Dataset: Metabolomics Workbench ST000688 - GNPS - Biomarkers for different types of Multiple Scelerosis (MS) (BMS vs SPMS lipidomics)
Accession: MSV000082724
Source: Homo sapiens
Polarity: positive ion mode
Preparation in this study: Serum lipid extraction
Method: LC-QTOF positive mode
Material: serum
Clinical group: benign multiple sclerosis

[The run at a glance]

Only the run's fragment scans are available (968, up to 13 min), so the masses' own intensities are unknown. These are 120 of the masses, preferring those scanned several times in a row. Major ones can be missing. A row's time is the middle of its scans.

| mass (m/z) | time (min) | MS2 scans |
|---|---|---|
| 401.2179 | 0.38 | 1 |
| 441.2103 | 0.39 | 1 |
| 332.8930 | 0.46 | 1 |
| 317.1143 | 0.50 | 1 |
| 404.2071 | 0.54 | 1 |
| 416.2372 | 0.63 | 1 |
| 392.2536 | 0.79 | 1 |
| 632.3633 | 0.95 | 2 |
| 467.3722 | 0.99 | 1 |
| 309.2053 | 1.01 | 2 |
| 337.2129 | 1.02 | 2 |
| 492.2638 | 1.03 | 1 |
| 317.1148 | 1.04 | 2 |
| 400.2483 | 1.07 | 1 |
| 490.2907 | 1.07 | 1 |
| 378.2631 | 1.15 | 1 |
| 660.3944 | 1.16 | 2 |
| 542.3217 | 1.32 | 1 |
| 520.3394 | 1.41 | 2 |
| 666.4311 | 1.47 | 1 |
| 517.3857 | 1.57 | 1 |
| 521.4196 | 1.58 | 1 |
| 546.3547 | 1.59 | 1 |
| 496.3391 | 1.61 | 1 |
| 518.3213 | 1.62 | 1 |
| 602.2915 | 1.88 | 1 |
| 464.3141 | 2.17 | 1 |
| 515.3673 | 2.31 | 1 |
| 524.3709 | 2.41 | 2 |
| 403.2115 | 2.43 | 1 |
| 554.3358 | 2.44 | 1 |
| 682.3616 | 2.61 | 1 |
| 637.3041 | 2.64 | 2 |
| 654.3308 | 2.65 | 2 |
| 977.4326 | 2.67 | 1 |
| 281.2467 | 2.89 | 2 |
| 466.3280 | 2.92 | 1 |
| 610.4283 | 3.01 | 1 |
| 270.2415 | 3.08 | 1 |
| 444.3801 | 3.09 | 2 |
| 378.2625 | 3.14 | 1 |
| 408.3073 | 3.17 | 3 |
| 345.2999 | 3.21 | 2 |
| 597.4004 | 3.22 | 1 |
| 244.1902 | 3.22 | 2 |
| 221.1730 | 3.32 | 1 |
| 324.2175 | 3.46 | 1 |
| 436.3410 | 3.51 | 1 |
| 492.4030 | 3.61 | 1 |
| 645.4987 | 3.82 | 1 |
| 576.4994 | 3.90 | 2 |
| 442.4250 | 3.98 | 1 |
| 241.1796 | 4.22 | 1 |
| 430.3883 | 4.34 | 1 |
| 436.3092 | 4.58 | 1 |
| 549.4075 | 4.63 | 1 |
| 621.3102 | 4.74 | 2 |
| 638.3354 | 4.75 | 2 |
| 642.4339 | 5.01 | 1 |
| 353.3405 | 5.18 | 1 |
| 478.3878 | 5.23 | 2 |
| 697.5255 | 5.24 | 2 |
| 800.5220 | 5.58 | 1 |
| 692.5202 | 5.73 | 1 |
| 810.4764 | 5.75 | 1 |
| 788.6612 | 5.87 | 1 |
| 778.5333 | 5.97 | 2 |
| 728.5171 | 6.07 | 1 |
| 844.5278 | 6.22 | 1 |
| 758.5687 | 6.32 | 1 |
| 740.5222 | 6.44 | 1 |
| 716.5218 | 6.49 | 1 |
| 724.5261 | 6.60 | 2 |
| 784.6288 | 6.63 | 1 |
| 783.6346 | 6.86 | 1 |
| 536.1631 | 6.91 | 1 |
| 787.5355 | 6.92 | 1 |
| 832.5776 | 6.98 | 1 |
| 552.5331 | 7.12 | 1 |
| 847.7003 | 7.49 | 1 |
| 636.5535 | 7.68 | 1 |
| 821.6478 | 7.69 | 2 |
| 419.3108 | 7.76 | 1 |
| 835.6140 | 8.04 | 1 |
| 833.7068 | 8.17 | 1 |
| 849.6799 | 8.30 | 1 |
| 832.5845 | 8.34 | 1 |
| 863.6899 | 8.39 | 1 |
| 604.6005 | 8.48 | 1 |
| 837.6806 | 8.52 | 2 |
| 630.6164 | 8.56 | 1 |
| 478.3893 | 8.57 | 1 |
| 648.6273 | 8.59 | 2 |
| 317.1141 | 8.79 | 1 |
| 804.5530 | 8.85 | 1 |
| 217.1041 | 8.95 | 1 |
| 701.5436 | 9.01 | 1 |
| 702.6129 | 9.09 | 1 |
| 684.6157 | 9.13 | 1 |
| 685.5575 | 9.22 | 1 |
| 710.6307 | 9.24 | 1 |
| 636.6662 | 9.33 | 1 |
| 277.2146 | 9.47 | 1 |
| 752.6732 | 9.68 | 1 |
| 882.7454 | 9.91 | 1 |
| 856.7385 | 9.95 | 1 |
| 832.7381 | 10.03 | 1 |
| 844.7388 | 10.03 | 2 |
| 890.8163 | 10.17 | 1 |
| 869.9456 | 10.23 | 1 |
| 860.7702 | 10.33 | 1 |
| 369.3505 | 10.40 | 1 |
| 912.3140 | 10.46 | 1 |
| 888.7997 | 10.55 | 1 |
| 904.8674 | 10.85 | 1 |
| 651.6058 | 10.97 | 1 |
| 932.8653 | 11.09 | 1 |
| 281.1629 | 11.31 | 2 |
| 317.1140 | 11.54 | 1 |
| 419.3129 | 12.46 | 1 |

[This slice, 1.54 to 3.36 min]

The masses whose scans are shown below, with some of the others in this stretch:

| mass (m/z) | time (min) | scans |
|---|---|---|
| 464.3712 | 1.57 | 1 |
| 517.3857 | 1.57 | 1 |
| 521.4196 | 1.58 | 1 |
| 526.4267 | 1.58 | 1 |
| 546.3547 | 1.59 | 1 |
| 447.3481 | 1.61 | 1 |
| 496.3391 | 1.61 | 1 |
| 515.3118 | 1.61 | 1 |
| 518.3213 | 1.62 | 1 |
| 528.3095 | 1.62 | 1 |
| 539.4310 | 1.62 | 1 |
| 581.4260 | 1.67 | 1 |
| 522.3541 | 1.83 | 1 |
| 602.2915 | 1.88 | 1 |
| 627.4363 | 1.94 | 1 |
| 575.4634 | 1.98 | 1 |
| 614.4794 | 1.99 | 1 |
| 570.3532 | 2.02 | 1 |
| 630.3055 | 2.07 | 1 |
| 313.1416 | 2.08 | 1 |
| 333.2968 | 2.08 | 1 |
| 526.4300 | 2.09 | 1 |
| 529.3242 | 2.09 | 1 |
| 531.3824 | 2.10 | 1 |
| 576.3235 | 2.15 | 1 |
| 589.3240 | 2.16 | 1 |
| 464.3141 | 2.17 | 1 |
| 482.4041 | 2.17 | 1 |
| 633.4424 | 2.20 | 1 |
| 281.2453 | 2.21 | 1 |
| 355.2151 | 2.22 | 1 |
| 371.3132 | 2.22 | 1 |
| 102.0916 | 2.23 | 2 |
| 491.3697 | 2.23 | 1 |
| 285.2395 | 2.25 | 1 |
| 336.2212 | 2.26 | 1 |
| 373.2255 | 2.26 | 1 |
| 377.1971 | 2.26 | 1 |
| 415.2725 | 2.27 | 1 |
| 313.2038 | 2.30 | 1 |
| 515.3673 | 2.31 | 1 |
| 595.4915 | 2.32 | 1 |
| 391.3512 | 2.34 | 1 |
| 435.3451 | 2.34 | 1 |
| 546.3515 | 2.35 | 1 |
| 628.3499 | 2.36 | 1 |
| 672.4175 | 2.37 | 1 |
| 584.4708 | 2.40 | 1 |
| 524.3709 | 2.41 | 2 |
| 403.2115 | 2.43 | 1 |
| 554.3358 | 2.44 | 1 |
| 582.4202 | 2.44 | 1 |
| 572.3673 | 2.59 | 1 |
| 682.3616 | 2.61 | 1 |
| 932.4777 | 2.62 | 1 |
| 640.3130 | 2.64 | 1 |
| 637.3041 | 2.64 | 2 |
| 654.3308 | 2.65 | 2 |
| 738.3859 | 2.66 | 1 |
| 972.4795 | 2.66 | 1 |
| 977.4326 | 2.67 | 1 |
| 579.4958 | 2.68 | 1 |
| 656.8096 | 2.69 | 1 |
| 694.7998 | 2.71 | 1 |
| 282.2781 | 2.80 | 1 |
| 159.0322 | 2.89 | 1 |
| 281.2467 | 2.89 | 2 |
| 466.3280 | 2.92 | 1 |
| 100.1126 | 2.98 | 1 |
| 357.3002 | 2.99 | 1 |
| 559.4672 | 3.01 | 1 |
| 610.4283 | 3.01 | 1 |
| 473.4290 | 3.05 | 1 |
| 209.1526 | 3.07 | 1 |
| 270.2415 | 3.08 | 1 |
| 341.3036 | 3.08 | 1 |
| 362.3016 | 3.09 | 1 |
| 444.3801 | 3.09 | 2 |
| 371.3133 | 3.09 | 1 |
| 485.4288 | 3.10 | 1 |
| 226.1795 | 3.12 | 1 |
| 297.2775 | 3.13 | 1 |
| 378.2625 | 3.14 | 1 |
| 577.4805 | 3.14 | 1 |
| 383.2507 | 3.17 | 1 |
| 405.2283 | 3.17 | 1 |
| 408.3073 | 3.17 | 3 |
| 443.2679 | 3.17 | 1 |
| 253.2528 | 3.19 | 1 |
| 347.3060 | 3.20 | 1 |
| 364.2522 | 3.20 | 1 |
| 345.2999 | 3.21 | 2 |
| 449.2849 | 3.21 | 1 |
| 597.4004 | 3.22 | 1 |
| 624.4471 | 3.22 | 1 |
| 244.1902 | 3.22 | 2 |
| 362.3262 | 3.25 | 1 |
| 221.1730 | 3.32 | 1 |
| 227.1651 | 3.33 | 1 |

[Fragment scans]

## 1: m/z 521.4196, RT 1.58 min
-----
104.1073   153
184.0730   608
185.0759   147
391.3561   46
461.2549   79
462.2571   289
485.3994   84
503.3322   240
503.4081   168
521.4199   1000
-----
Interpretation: Neutral losses: H2O to 503.4081, 2 H2O to 485.3994. Fragments with one fitting formula: 104.1073 C5H14NO+. Possible markers: 104.1073 (choline).

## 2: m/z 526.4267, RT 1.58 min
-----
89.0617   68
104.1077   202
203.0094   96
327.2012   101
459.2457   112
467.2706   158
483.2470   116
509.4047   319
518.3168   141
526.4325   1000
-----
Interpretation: Tentative composition C27H60NO8+. The call may need more than this one scan.

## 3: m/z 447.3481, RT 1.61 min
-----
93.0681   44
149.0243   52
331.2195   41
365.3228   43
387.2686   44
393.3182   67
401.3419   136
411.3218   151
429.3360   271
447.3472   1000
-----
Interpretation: Tentative composition C28H47O4+. This scan alone may not settle the call.

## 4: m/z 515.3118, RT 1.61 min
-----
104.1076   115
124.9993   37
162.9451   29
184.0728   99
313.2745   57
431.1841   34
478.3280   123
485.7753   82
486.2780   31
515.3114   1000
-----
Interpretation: Fragments with one fitting formula: 104.1076 C5H14NO+. Possible markers: 104.1076 (choline).

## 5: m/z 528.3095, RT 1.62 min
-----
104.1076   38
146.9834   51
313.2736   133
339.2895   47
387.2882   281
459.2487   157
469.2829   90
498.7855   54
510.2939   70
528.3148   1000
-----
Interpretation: Fragments with one fitting formula: 104.1076 C5H14NO+.

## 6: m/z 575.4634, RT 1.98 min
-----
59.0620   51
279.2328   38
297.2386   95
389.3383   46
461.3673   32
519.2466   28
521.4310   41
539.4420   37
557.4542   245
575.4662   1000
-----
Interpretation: Likely formula C36H62O5 ([M+H]+, ion C36H63O5+). This scan alone may not settle the call.
Assigned peaks: m/z 279.2328 C18H31O2+; m/z 389.3383 C26H45O2+; m/z 539.4420 C36H59O3+ (2 H2O lost); m/z 557.4542 C36H61O4+ (H2O lost); m/z 575.4662 C36H63O5+ (precursor)

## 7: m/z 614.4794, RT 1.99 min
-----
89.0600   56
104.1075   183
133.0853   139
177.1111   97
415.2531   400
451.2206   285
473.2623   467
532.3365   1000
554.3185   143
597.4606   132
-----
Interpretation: Likely formula C31H64O10 ([M+NH4]+, ion C31H68NO10+).

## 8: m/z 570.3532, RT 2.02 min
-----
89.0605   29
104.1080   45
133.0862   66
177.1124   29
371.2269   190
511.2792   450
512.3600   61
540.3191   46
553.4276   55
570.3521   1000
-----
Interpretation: Likely formula C28H54NO7P ([M+Na]+, ion C28H54NNaO7P+).
Assigned peaks: m/z 511.2792 C25H45NaO7P+ (C3H9N lost); m/z 570.3521 C28H54NNaO7P+ (precursor)

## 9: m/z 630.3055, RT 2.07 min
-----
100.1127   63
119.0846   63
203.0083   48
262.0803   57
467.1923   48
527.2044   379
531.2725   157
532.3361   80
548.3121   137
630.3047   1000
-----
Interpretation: Fragments with one fitting formula: 119.0846 C9H11+, 100.1127 C6H14N+.

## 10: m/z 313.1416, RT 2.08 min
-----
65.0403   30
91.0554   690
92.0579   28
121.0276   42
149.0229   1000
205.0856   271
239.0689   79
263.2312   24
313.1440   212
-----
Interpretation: Tentatively Benzyl butyl phthalate, CCCCOC(=O)c1ccccc1C(=O)OCc1ccccc1 or a related isomer (C19H20O4, [M+H]+). Class: Benzene and substituted derivatives.
Assigned peaks: m/z 121.0276 C7H5O2+; m/z 149.0229 C8H5O3+; m/z 205.0856 C12H13O3+; m/z 239.0689 C15H11O3+ (C4H10O lost); m/z 313.1440 C19H21O4+ (precursor)

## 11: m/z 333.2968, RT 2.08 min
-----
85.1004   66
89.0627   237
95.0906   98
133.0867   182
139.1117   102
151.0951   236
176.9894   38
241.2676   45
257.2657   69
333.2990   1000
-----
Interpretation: Tentative composition C19H41O4+. This scan alone may not settle the call.

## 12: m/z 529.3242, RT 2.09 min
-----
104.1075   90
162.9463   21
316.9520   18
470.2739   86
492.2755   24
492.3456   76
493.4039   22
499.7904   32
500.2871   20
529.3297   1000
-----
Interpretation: Fragments with one fitting formula: 104.1075 C5H14NO+. Possible markers: 104.1075 (choline).

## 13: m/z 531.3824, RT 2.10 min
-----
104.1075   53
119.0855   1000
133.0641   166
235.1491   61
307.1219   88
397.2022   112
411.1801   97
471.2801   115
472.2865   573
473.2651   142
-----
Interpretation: Likely formula C27H56O8 ([M+Na]+, ion C27H56NaO8+). Another ion of the same compound would help confirm this.
Assigned peaks: m/z 119.0855 C9H11+; m/z 133.0641 C9H9O+

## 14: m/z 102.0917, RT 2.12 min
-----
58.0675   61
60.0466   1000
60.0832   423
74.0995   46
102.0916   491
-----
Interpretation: Tentative composition C5H12NO+.

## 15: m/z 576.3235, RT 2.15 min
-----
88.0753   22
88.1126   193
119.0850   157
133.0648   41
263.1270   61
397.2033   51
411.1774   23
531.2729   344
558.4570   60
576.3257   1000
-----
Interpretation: Fragments with one fitting formula: 119.0850 C9H11+, 88.1126 C5H14N+, 88.0753 C4H10NO+.

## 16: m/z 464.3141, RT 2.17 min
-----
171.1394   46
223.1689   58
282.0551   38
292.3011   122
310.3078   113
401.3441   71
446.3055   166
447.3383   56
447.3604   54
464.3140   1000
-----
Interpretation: Composition C23H47NO6P+; not identified further. This scan alone may not settle the call.

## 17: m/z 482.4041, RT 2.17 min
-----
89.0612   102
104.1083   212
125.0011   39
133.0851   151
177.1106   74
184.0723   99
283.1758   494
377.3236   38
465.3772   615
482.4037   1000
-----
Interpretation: Likely formula C25H52O7 ([M+NH4]+, ion C25H56NO7+).
Assigned peaks: m/z 283.1758 C12H27O7+; m/z 377.3236 C21H45O5+; m/z 465.3772 C25H53O7+ (NH3 lost); m/z 482.4037 C25H56NO7+ (precursor)
Candidates for C25H52O7 [M+NH4]+, with the chance of each: CCCCCCCCCCCCCOCCOCCOCCOCCOCCOCCO: 22%; CCCCCCCCCCCC(C)OCCOCCOCCOCCOCCOCCO (in silico): 10%; none of these: 68%

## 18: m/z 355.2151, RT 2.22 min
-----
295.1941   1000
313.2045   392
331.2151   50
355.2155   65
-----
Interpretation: Neutral losses: C2H2O to 313.2045, C2H4O2 to 295.1941.

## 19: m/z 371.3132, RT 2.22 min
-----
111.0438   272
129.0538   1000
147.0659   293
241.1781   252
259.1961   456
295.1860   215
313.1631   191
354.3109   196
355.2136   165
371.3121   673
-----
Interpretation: Likely formula C22H42O4 ([M+H]+, ion C22H43O4+). This scan alone may not settle the call.
Assigned peaks: m/z 111.0438 C6H7O2+; m/z 129.0538 C6H9O3+; m/z 147.0659 C6H11O4+; m/z 241.1781 C14H25O3+; m/z 371.3121 C22H43O4+ (precursor)
Candidates for C22H42O4 [M+H]+, with the chance of each: Di(2-ethylhexyl) adipate, CCCCC(CC)COC(=O)CCCCC(=O)OCC(CC)CCCC: 26%; Dioctyl adipate, CCCCCCCCOC(=O)CCCCC(=O)OCCCCCCCC: 5%; none of these: 69%

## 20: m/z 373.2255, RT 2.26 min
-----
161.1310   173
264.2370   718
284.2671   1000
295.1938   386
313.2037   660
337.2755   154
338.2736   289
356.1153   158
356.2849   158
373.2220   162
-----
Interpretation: Neutral losses: C2H4O2 to 313.2037.

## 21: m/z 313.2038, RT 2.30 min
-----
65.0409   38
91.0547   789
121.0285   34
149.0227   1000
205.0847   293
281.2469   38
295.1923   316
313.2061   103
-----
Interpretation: Neutral losses: H2O to 295.1923. Fragments with one fitting formula: 91.0547 C7H7+. Possible markers: 91.0547 (benzyl or tropylium).

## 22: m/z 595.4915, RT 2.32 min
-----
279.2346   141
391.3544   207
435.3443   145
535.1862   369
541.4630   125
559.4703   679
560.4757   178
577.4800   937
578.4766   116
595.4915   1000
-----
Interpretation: Likely formula C36H66O6 ([M+H]+, ion C36H67O6+).
Assigned peaks: m/z 391.3544 C26H47O2+; m/z 435.3443 C27H47O4+; m/z 541.4630 C36H61O3+ (3 H2O lost); m/z 559.4703 C36H63O4+ (2 H2O lost); m/z 577.4800 C36H65O5+ (H2O lost); m/z 595.4915 C36H67O6+ (precursor)

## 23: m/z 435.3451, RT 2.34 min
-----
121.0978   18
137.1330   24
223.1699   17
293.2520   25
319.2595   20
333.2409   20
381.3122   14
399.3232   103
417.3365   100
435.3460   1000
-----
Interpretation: Tentative composition C27H47O4+.
Assigned peaks: m/z 137.1330 C10H17+; m/z 223.1699 C14H23O2+; m/z 333.2409 C21H33O3+; m/z 381.3122 C27H41O+ (3 H2O lost); m/z 399.3232 C27H43O2+ (2 H2O lost); m/z 417.3365 C27H45O3+ (H2O lost); m/z 435.3460 C27H47O4+ (precursor)
Candidates for C27H46O4 [M+H]+, with the chance of each: CCCC1(O)CC2CC(O)CCC2(C)C2CCC3(C)C(C(C)CCC(=O)O)CCC3C21: 10%; none of these: 90%

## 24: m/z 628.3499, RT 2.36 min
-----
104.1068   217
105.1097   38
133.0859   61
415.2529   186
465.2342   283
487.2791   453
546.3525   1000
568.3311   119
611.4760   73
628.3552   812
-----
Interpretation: Neutral losses: C2H4O2 to 568.3311. Fragments with one fitting formula: 104.1068 C5H14NO+. Possible markers: 104.1068 (choline).

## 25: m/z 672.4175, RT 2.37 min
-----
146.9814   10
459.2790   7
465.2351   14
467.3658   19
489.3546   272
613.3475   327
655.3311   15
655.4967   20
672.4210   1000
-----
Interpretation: Tentative composition C33H64NNaO9P+.
Assigned peaks: m/z 467.3658 C28H52O3P+; m/z 613.3475 C30H55NaO9P+ (C3H9N lost); m/z 672.4210 C33H64NNaO9P+ (precursor)

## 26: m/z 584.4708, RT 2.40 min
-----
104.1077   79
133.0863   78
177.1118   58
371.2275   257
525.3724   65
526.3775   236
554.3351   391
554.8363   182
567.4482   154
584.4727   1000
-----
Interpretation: Tentative composition C30H66NO9+.

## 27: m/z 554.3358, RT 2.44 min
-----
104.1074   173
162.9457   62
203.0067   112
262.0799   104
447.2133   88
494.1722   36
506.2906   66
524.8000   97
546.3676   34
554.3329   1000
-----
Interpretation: Fragments with one fitting formula: 104.1074 C5H14NO+. Possible markers: 104.1074 (choline).

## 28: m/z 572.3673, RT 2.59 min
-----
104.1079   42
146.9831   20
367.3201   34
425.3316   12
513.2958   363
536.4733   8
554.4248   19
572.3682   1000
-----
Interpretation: Likely formula C28H56NO7P ([M+Na]+, ion C28H56NNaO7P+).
Assigned peaks: m/z 104.1079 C5H14NO+; m/z 146.9831 C4H4O4P+; m/z 513.2958 C25H47NaO7P+ (C3H9N lost); m/z 572.3682 C28H56NNaO7P+ (precursor)

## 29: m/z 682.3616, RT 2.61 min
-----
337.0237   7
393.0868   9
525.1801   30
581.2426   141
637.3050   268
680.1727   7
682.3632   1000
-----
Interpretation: Formula candidates: C31H56NO15+ 0.31. Neutral losses: C2H7N to 637.3050.

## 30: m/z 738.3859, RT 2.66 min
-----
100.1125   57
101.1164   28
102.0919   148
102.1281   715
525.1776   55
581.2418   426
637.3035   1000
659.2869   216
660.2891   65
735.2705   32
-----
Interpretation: Fragments with one fitting formula: 102.1281 C6H16N+, 102.0919 C5H12NO+, 100.1125 C6H14N+.

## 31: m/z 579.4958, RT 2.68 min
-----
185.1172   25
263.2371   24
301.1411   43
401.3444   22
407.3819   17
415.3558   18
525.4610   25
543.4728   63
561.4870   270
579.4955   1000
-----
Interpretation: Formula candidates: C34H68NaO5+ 0.11. Neutral losses: H2O to 561.4870, 2 H2O to 543.4728.

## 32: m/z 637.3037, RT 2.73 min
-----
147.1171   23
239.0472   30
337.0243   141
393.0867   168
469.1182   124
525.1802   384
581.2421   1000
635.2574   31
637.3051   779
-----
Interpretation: Tentative composition C33H51O8P2+. Another ion of the same compound would help confirm this.
Assigned peaks: m/z 393.0867 C15H23O8P2+; m/z 469.1182 C21H27O8P2+; m/z 525.1802 C25H35O8P2+; m/z 581.2421 C29H43O8P2+ (C4H8 lost); m/z 637.3051 C33H51O8P2+ (precursor)

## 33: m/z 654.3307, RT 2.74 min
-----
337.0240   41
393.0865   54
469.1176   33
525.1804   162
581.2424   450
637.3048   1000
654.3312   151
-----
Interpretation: Tentatively CC(C)(C)c1ccc(OP2(=O)OCC3(CO2)COP(=O)(Oc2ccc(C(C)(C)C)cc2C(C)(C)C)OC3)c(C(C)(C)C)c1 (C33H50O8P2, [M+NH4]+).
Assigned peaks: m/z 393.0865 C15H23O8P2+; m/z 525.1804 C25H35O8P2+; m/z 581.2424 C29H43O8P2+ (C4H11N lost); m/z 637.3048 C33H51O8P2+ (NH3 lost); m/z 654.3312 C33H54NO8P2+ (precursor)
Candidates for C33H50O8P2 [M+NH4]+, with the chance of each: CC(C)(C)c1ccc(OP2(=O)OCC3(CO2)COP(=O)(Oc2ccc(C(C)(C)C)cc2C(C)(C)C)OC3)c(C(C)(C)C)c1: 63%; none of these: 37%

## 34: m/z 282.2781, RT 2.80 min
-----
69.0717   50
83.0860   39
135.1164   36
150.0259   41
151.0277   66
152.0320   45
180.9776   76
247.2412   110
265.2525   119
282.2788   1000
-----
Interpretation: Tentative composition C18H36NO+.
Assigned peaks: m/z 83.0860 C6H11+; m/z 135.1164 C10H15+; m/z 247.2412 C18H31+ (H2O + NH3 lost); m/z 265.2525 C18H33O+ (NH3 lost); m/z 282.2788 C18H36NO+ (precursor)

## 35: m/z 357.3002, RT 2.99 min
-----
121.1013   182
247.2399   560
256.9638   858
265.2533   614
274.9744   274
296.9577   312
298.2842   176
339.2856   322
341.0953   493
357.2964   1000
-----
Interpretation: Fragments with one fitting formula: 121.1013 C9H13+.

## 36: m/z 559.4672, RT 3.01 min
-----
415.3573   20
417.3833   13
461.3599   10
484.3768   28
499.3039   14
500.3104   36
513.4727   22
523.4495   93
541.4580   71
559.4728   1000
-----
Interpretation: Tentative composition C36H63O4+. This scan alone may not settle the call.
Assigned peaks: m/z 415.3573 C28H47O2+; m/z 461.3599 C29H49O4+ (C7H14 lost); m/z 523.4495 C36H59O2+ (2 H2O lost); m/z 541.4580 C36H61O3+ (H2O lost); m/z 559.4728 C36H63O4+ (precursor)

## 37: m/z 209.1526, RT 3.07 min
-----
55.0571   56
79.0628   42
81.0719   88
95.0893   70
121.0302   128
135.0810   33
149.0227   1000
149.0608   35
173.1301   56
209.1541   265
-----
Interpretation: Tentative composition C13H21O2+. Another ion of the same compound would help confirm this. Some main peaks are unassigned, so the spectrum may be mixed.

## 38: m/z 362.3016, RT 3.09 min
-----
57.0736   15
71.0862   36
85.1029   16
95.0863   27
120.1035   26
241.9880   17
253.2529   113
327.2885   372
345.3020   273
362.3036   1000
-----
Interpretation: Fragments with one fitting formula: 95.0863 C7H11+, 71.0862 C5H11+.

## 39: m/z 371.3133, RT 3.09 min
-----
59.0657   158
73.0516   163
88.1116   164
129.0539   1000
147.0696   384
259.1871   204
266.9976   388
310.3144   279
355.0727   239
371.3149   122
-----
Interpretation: Composition C22H43O4+; not identified further. This scan alone may not settle the call.

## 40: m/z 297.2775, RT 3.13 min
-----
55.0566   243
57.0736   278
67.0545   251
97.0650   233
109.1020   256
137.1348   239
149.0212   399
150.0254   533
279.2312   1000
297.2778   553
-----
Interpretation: Tentative composition C19H37O2+.

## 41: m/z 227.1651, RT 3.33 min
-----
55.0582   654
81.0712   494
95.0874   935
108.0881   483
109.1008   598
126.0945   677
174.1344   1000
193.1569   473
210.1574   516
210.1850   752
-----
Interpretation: Fragments with one fitting formula: 109.1008 C8H13+.

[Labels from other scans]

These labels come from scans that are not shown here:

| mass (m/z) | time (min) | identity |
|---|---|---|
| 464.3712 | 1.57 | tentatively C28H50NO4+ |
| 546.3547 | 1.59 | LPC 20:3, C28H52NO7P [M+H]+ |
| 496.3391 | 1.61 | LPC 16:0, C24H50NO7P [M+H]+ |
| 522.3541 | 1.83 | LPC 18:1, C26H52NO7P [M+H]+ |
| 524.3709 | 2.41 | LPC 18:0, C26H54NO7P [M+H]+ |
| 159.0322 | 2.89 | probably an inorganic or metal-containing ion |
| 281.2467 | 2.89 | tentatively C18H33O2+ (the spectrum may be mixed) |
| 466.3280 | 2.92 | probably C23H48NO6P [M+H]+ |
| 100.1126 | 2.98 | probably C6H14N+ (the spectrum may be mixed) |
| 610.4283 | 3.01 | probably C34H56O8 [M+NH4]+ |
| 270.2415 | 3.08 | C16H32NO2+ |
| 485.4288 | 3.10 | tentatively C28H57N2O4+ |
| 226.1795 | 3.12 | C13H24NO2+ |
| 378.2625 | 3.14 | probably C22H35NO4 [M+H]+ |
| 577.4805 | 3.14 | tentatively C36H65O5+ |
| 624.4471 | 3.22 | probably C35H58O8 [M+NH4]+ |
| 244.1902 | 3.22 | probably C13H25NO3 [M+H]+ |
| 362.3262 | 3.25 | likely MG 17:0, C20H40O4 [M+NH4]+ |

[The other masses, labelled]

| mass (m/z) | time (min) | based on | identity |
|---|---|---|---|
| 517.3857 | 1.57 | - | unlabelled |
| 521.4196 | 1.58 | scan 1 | unlabelled |
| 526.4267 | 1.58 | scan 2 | tentatively C27H60NO8+ |
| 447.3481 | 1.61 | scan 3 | tentatively C28H47O4+ |
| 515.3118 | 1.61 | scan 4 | unlabelled |
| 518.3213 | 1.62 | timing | probably [M+Na]+ of the molecule that gives 496.3391 (LPC 16:0) |
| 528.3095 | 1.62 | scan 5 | unlabelled |
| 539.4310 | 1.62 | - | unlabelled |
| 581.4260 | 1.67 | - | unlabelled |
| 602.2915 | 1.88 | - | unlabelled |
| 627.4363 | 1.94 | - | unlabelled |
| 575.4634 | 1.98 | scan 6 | probably C36H62O5 [M+H]+ |
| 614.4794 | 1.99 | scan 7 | probably C31H64O10 [M+NH4]+ |
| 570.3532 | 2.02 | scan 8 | probably C28H54NO7P [M+Na]+ |
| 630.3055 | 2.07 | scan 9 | unlabelled |
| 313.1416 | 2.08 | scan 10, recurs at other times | tentatively Benzyl butyl phthalate or an isomer, C19H20O4 [M+H]+, usually a lab contaminant (perhaps background, or a peak's tail) |
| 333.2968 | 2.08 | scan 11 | tentatively C19H41O4+ |
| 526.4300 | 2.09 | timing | probably [M+NH4]+ of the molecule that gives 531.3824 (C27H56O8) |
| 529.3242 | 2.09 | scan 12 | unlabelled |
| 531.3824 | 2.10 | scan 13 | probably C27H56O8 [M+Na]+ |
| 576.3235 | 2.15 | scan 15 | unlabelled |
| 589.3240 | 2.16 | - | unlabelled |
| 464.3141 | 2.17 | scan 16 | probably C23H47NO6P+ |
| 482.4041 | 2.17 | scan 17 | probably C25H52O7 [M+NH4]+ |
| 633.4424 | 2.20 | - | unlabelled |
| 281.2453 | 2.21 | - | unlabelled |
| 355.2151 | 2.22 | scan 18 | unlabelled |
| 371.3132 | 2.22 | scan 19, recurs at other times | probably C22H42O4 [M+H]+ (perhaps background, or a peak's tail) |
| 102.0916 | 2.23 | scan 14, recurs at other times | tentatively C5H12NO+ (perhaps background, or a peak's tail) |
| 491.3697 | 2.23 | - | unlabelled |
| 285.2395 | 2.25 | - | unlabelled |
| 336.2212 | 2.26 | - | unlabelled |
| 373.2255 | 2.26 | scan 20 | unlabelled |
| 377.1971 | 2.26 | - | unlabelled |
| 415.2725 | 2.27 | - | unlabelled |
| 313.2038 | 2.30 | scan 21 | unlabelled |
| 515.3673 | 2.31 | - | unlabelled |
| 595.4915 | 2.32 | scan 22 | probably C36H66O6 [M+H]+ |
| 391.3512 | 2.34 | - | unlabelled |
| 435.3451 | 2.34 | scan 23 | tentatively C27H47O4+ |
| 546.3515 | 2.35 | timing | probably [M+Na]+ of the molecule that gives 524.3709 (LPC 18:0) |
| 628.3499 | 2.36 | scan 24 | unlabelled |
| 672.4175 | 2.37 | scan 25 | tentatively C33H64NNaO9P+ |
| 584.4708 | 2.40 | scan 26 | tentatively C30H66NO9+ |
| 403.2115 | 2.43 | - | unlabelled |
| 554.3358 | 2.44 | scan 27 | unlabelled |
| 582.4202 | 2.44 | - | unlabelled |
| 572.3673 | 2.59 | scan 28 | probably C28H56NO7P [M+Na]+ |
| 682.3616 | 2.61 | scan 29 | unlabelled |
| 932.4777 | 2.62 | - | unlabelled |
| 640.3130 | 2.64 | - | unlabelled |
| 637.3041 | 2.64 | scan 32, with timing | probably [M+H]+ of the molecule that gives 654.3308 (C33H50O8P2), usually a lab contaminant |
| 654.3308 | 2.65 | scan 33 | tentatively CC(C)(C)c1ccc(OP2(=O)OCC3(CO2)COP(=O)(Oc2ccc(C(C)(C)C)cc2C(C)(C)C)OC3)c(C(C)(C)C)c1, C33H50O8P2 [M+NH4]+, usually a lab contaminant |
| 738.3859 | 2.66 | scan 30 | unlabelled |
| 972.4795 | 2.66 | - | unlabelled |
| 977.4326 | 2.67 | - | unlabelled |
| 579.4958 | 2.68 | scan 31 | unlabelled |
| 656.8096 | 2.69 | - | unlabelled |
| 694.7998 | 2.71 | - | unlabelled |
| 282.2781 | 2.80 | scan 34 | tentatively C18H36NO+ |
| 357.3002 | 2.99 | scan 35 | unlabelled |
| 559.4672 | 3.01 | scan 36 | tentatively C36H63O4+ |
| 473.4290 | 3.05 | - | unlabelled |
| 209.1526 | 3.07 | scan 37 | tentatively C13H21O2+ (the spectrum may be mixed) |
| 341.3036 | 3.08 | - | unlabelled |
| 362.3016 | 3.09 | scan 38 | unlabelled |
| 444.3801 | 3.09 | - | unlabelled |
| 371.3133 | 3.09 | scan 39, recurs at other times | probably C22H43O4+ (perhaps background, or a peak's tail) |
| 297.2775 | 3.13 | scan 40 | tentatively C19H37O2+ |
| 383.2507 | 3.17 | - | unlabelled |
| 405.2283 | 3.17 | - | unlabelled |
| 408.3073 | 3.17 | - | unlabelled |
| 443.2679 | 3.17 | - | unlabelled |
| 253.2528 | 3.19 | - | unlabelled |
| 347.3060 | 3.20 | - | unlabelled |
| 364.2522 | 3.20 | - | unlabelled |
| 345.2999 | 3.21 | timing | probably [M+H]+ of the molecule that gives 362.3262 (likely MG 17:0) |
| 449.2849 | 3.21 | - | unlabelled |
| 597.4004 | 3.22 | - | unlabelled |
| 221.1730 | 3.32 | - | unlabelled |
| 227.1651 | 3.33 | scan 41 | unlabelled |

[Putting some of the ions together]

- At 1.61 min, 2 masses probably come from one molecule, LPC 16:0 (C24H50NO7P): 496.3391 [M+H]+ and 518.3213 [M+Na]+.
- At 2.10 min, 2 masses probably come from one molecule, C27H56O8: 531.3824 [M+Na]+ and 526.4300 [M+NH4]+.
- At 2.41 min, 2 masses probably come from one molecule, LPC 18:0 (C26H54NO7P): 524.3709 [M+H]+ and 546.3515 [M+Na]+.
- At 2.65 min, 2 masses probably come from one molecule, tentatively CC(C)(C)c1ccc(OP2(=O)OCC3(CO2)COP(=O)(Oc2ccc(C(C)(C)C)cc2C(C)(C)C)OC3)c(C(C)(C)C)c1 (C33H50O8P2), usually a lab contaminant: 654.3308 [M+NH4]+ and 637.3041 [M+H]+.
- At 3.25 min, 2 masses probably come from one molecule, likely MG 17:0 (C20H40O4): 362.3262 [M+NH4]+ and 345.2999 [M+H]+.